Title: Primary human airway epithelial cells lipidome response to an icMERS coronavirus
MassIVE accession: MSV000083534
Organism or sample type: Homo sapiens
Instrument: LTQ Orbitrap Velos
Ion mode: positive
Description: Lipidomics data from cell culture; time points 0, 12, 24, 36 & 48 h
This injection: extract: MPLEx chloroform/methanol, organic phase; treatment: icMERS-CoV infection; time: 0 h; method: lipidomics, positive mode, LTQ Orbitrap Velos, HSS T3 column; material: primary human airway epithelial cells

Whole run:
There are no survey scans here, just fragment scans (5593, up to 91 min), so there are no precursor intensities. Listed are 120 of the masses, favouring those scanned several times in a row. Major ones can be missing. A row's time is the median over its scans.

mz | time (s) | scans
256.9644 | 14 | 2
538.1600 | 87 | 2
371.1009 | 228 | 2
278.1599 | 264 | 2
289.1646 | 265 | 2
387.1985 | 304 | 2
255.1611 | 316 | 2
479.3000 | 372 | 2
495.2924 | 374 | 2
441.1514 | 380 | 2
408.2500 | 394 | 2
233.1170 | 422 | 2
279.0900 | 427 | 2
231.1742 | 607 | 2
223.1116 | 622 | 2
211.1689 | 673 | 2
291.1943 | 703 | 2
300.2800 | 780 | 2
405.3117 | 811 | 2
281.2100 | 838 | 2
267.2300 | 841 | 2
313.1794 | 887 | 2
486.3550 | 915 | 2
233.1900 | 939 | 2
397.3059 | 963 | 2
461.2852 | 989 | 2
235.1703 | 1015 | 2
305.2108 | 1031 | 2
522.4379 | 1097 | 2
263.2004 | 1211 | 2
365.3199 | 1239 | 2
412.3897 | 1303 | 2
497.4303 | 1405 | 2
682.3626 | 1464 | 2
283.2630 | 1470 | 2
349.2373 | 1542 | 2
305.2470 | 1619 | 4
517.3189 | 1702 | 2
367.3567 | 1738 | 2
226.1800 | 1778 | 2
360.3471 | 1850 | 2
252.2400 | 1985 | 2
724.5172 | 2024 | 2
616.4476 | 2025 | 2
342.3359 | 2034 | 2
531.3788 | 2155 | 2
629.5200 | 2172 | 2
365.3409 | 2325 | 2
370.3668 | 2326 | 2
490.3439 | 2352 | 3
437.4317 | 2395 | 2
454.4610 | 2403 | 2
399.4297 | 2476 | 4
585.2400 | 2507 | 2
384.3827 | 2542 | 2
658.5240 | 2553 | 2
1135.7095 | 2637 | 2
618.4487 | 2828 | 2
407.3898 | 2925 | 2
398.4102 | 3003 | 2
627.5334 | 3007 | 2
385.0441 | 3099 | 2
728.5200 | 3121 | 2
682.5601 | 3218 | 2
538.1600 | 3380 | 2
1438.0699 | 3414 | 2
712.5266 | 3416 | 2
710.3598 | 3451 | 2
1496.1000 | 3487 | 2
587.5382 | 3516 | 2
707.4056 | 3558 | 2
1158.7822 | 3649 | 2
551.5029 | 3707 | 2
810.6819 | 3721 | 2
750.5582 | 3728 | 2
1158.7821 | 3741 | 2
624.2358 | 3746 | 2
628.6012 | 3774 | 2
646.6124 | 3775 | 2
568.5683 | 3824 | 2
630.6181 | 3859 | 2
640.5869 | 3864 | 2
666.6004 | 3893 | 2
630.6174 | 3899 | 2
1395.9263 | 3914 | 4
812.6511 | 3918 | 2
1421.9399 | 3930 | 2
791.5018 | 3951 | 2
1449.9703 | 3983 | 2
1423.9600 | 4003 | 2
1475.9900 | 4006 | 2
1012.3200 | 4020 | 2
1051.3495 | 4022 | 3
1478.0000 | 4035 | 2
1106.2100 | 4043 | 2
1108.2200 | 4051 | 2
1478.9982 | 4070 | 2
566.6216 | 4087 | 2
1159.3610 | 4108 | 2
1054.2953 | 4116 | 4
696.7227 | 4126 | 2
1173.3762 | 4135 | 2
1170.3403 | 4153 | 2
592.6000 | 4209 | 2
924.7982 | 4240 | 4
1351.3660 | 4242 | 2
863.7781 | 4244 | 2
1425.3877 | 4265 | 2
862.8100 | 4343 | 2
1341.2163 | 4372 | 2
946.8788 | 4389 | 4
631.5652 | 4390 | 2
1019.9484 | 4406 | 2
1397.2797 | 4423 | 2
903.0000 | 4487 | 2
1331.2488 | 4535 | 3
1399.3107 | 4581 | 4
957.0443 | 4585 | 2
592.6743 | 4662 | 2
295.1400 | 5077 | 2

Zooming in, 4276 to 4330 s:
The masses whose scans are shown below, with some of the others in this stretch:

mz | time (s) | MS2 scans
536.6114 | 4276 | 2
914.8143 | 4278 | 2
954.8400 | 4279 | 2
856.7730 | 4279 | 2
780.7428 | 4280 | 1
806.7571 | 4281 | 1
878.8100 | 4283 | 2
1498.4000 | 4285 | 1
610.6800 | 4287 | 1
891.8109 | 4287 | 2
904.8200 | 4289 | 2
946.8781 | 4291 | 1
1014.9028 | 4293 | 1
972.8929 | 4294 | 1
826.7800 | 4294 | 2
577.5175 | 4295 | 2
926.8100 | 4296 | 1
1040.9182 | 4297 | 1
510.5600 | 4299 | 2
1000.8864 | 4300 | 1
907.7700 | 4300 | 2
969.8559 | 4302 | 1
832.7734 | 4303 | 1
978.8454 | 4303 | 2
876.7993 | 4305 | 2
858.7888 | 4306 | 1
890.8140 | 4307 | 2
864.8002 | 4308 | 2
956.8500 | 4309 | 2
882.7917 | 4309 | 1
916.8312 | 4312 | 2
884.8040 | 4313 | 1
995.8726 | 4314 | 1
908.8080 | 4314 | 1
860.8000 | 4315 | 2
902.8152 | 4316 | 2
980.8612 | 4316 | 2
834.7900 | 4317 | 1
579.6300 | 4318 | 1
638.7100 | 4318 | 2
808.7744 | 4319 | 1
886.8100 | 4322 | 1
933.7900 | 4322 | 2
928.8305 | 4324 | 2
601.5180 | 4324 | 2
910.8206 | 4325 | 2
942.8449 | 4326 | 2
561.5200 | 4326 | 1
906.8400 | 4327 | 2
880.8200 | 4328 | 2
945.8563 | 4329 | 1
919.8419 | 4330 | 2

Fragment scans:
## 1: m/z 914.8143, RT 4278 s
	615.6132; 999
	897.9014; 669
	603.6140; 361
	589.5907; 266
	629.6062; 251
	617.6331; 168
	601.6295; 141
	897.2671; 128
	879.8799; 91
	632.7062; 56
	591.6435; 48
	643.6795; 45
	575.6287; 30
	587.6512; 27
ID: Best ion formula, uncertain: C58H108NO6+.

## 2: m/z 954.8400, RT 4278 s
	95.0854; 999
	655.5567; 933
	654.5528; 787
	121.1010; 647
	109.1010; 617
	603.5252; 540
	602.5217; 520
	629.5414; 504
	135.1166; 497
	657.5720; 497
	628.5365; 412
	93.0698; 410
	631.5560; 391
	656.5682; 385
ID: Ion formula C61H110NO6+; adduct and structure open. Confidence 0.96. Likely class: Glycerolipids. What was isolated is the M+2 isotope of that ion.

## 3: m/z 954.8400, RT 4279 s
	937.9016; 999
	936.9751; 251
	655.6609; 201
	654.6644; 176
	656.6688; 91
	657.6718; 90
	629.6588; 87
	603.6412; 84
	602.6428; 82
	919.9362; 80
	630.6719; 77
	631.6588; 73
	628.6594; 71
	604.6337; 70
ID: Best ion formula, uncertain: C61H110NO6+. What was isolated is the M+2 isotope of that ion.

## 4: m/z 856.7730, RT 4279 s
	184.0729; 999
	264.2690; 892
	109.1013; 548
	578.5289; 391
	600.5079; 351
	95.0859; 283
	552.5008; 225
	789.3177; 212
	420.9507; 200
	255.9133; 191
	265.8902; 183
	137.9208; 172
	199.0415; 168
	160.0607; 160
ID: Fragments with one fitting formula: 109.1013 C8H13+, 95.0859 C7H11+. No confident formula. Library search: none.

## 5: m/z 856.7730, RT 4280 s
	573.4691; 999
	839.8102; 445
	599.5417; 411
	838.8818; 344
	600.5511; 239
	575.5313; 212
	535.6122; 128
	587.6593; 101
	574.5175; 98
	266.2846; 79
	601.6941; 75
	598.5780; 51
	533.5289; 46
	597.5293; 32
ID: Best ion formula, uncertain: C55H102NO5+.

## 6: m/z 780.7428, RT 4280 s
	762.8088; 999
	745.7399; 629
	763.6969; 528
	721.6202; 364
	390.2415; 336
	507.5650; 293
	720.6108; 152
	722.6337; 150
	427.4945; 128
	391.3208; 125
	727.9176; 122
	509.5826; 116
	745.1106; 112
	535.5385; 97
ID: Best ion formula, uncertain: C49H98NO5+. Some main peaks are unassigned, so the spectrum may be mixed.

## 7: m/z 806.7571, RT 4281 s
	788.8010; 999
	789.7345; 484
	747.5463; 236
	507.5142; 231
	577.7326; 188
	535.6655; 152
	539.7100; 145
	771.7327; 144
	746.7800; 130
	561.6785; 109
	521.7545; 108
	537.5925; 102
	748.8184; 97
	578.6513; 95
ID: Best ion formula, uncertain: C51H100NO5+.

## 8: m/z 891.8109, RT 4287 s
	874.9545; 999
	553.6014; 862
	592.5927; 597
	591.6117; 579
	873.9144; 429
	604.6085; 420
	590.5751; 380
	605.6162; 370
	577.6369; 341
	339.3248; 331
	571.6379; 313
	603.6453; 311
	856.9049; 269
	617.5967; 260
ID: Best ion formula, uncertain: C55H107N2O6+. This ion alone may not settle the call.

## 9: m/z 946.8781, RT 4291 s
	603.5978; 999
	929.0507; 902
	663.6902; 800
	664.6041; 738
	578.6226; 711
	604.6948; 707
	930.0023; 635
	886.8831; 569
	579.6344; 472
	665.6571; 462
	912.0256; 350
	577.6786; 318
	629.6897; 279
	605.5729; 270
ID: Best ion formula, uncertain: C60H116NO6+.

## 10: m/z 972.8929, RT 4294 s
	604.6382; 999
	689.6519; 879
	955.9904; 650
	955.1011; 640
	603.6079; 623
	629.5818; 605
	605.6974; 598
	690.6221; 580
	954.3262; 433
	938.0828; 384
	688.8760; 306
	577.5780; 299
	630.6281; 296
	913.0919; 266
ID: Best ion formula, uncertain: C62H118NO6+.

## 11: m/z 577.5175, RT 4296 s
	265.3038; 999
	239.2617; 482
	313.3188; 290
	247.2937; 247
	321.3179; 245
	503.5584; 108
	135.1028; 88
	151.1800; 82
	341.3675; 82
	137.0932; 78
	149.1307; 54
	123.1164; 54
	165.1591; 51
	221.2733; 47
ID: Ion formula C37H69O4+; adduct and structure open. A better scan would help confirm this.

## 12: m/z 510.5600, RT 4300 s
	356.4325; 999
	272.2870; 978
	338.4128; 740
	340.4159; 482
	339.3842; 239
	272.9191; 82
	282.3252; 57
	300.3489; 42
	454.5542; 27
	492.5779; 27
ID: Ion formula C34H72NO+; adduct and structure open. A better scan would help confirm this. Some main peaks are unassigned, so the spectrum may be mixed.

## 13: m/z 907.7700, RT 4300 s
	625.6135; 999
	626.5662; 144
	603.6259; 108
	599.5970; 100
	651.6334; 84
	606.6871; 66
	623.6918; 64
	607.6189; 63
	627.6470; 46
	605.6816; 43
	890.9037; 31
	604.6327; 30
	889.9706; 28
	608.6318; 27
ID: Best ion formula, uncertain: C57H104NaO6+.
Fragment ions: 625.6135 C40H81O4+; 607.6189 C44H79+; 599.5970 C38H79O4+

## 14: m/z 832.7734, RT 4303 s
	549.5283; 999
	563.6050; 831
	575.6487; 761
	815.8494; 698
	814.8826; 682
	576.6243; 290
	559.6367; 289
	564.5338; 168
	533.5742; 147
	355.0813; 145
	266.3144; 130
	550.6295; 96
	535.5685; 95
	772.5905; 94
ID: Best ion formula, uncertain: C53H102NO5+.

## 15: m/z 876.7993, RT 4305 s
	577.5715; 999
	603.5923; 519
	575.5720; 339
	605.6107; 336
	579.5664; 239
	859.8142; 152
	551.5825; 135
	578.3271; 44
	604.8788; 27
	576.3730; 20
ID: Ion formula C55H106NO6+; adduct and structure open. A better scan would help confirm this.

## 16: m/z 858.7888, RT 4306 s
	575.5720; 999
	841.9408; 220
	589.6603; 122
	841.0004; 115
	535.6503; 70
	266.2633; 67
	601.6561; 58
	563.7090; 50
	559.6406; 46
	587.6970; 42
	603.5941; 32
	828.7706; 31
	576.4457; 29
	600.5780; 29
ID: Best ion formula, uncertain: C55H104NO5+. This ion alone may not settle the call.

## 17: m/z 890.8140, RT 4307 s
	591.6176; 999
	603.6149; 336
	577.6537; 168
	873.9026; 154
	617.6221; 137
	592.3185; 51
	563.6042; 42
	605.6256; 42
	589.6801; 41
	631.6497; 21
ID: Ion formula C56H108NO6+; adduct and structure open. A better scan would help confirm this.

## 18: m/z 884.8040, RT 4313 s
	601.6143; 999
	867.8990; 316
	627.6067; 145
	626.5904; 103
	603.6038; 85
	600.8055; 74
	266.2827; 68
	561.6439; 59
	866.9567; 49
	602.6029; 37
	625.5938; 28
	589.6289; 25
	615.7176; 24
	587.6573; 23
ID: Best ion formula, uncertain: C57H106NO5+. Confidence 0.60.
Fragment ions: 627.6067 C43H79O2+; 266.2827 C18H36N+

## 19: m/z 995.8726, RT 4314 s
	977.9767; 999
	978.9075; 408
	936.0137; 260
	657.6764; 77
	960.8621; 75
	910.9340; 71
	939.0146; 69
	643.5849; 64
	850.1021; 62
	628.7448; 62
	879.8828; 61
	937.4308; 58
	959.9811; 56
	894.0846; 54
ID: Best ion formula, uncertain: C63H115N2O6+. This ion alone may not settle the call.

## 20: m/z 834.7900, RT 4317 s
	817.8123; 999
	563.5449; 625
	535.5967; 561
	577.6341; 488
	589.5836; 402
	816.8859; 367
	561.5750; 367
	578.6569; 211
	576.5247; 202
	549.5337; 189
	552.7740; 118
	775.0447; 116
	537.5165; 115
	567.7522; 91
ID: Best ion formula, uncertain: C53H104NO5+.

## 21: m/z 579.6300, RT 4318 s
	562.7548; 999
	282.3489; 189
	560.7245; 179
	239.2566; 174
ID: Reads as inorganic or metal-containing ion. Confidence 0.65.

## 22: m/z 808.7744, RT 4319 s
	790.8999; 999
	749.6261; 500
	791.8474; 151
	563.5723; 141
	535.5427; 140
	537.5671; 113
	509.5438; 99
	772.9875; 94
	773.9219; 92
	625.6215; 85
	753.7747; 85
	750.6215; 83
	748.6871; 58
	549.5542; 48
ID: Best ion formula, uncertain: C51H102NO5+. Some main peaks are unassigned, so the spectrum may be mixed.

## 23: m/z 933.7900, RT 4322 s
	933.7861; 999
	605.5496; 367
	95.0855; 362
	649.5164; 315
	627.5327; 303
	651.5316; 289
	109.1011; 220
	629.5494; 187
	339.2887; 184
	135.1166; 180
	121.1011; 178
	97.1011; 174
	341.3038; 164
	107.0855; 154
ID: Best ion formula, uncertain: C59H106NaO6+.
Fragment ions: 933.7861 C59H106NaO6+ (precursor); 649.5164 C41H70NaO4+; 341.3038 C21H41O3+; 339.2887 C21H39O3+; 135.1166 C10H15+; 121.1011 C9H13+; 109.1011 C8H13+; 107.0855 C8H11+; 97.1011 C7H13+; 95.0855 C7H11+

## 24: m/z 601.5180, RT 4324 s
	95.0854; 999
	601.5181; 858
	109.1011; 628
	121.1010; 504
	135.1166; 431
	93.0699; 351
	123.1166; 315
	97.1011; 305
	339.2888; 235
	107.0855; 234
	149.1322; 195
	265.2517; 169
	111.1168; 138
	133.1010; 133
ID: C39H69O4+; most likely C39H70O5 as [M+H-H2O]+. No structure assigned. Confidence 0.83.
Fragment ions: 601.5181 C39H69O4+ (precursor); 339.2888 C21H39O3+; 265.2517 C18H33O+; 149.1322 C11H17+; 135.1166 C10H15+; 133.1010 C10H13+; 123.1166 C9H15+; 121.1010 C9H13+; 111.1168 C8H15+; 109.1011 C8H13+; 107.0855 C8H11+; 97.1011 C7H13+; 95.0854 C7H11+; 93.0699 C7H9+

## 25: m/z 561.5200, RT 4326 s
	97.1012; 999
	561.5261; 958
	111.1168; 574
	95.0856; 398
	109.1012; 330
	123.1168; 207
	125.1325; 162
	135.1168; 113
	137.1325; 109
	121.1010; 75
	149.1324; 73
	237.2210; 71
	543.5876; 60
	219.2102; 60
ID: Fragments with one fitting formula: 149.1324 C11H17+, 137.1325 C10H17+, 135.1168 C10H15+, 125.1325 C9H17+, 123.1168 C9H15+, 121.1010 C9H13+, 111.1168 C8H15+, 109.1012 C8H13+, 97.1012 C7H13+, 95.0856 C7H11+. Tentative formulas, best first: C32H69N2O5+ 0.11. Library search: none.

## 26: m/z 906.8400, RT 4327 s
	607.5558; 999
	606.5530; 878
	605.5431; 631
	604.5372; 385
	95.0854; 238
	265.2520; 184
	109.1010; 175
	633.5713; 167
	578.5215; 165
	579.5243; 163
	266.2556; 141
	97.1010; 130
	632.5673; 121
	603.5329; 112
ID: Fragments with one fitting formula: 109.1010 C8H13+, 97.1010 C7H13+, 95.0854 C7H11+. No confident formula. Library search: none.

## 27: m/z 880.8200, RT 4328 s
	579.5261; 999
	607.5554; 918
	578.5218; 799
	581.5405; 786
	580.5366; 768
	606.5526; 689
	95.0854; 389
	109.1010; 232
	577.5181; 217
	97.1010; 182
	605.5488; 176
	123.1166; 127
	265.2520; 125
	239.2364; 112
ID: Fragments with one fitting formula: 123.1166 C9H15+, 109.1010 C8H13+, 97.1010 C7H13+, 95.0854 C7H11+. No confident formula. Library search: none.

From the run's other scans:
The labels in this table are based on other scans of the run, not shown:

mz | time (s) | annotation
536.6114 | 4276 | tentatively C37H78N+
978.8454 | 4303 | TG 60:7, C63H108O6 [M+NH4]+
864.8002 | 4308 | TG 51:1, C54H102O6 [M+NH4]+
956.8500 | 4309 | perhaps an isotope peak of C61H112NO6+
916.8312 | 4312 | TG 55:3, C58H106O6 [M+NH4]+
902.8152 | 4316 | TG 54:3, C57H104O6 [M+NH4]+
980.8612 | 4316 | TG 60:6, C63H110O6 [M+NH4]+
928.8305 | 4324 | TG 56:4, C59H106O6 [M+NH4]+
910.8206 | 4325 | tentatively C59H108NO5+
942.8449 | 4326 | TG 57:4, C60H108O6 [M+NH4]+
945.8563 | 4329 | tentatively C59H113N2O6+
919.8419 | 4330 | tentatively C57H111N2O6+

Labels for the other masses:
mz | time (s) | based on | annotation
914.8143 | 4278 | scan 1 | tentatively C58H108NO6+
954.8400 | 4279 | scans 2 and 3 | perhaps an isotope peak of C61H110NO6+
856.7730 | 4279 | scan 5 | tentatively C55H102NO5+
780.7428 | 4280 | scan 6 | tentatively C49H98NO5+ (the spectrum may be mixed)
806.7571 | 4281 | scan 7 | tentatively C51H100NO5+
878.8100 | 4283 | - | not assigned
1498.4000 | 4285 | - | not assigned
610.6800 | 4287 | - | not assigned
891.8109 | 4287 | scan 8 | tentatively C55H107N2O6+
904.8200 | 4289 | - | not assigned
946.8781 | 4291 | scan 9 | tentatively C60H116NO6+
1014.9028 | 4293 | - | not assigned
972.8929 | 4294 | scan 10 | tentatively C62H118NO6+
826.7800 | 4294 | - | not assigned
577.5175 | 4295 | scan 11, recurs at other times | probably C37H69O4+ (perhaps background, or a peak's tail)
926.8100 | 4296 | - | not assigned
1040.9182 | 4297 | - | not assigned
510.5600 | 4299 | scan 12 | probably C34H72NO+ (the spectrum may be mixed)
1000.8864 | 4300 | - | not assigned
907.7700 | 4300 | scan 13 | tentatively C57H104NaO6+
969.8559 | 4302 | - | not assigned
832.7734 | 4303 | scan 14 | tentatively C53H102NO5+
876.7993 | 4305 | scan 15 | probably C55H106NO6+
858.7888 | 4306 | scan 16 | tentatively C55H104NO5+
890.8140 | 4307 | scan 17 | probably C56H108NO6+
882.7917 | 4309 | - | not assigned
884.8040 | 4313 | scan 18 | tentatively C57H106NO5+
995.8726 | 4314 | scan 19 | tentatively C63H115N2O6+
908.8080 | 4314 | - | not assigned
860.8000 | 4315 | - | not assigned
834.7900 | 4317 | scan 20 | tentatively C53H104NO5+
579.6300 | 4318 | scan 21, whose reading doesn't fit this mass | not assigned
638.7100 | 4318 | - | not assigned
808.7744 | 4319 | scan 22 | tentatively C51H102NO5+ (the spectrum may be mixed)
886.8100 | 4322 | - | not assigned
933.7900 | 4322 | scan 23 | tentatively C59H106NaO6+
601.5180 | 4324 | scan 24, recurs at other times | probably C39H70O5 [M+H-H2O]+ (perhaps background, or a peak's tail)
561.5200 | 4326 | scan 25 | not assigned
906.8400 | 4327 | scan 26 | not assigned
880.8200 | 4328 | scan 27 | not assigned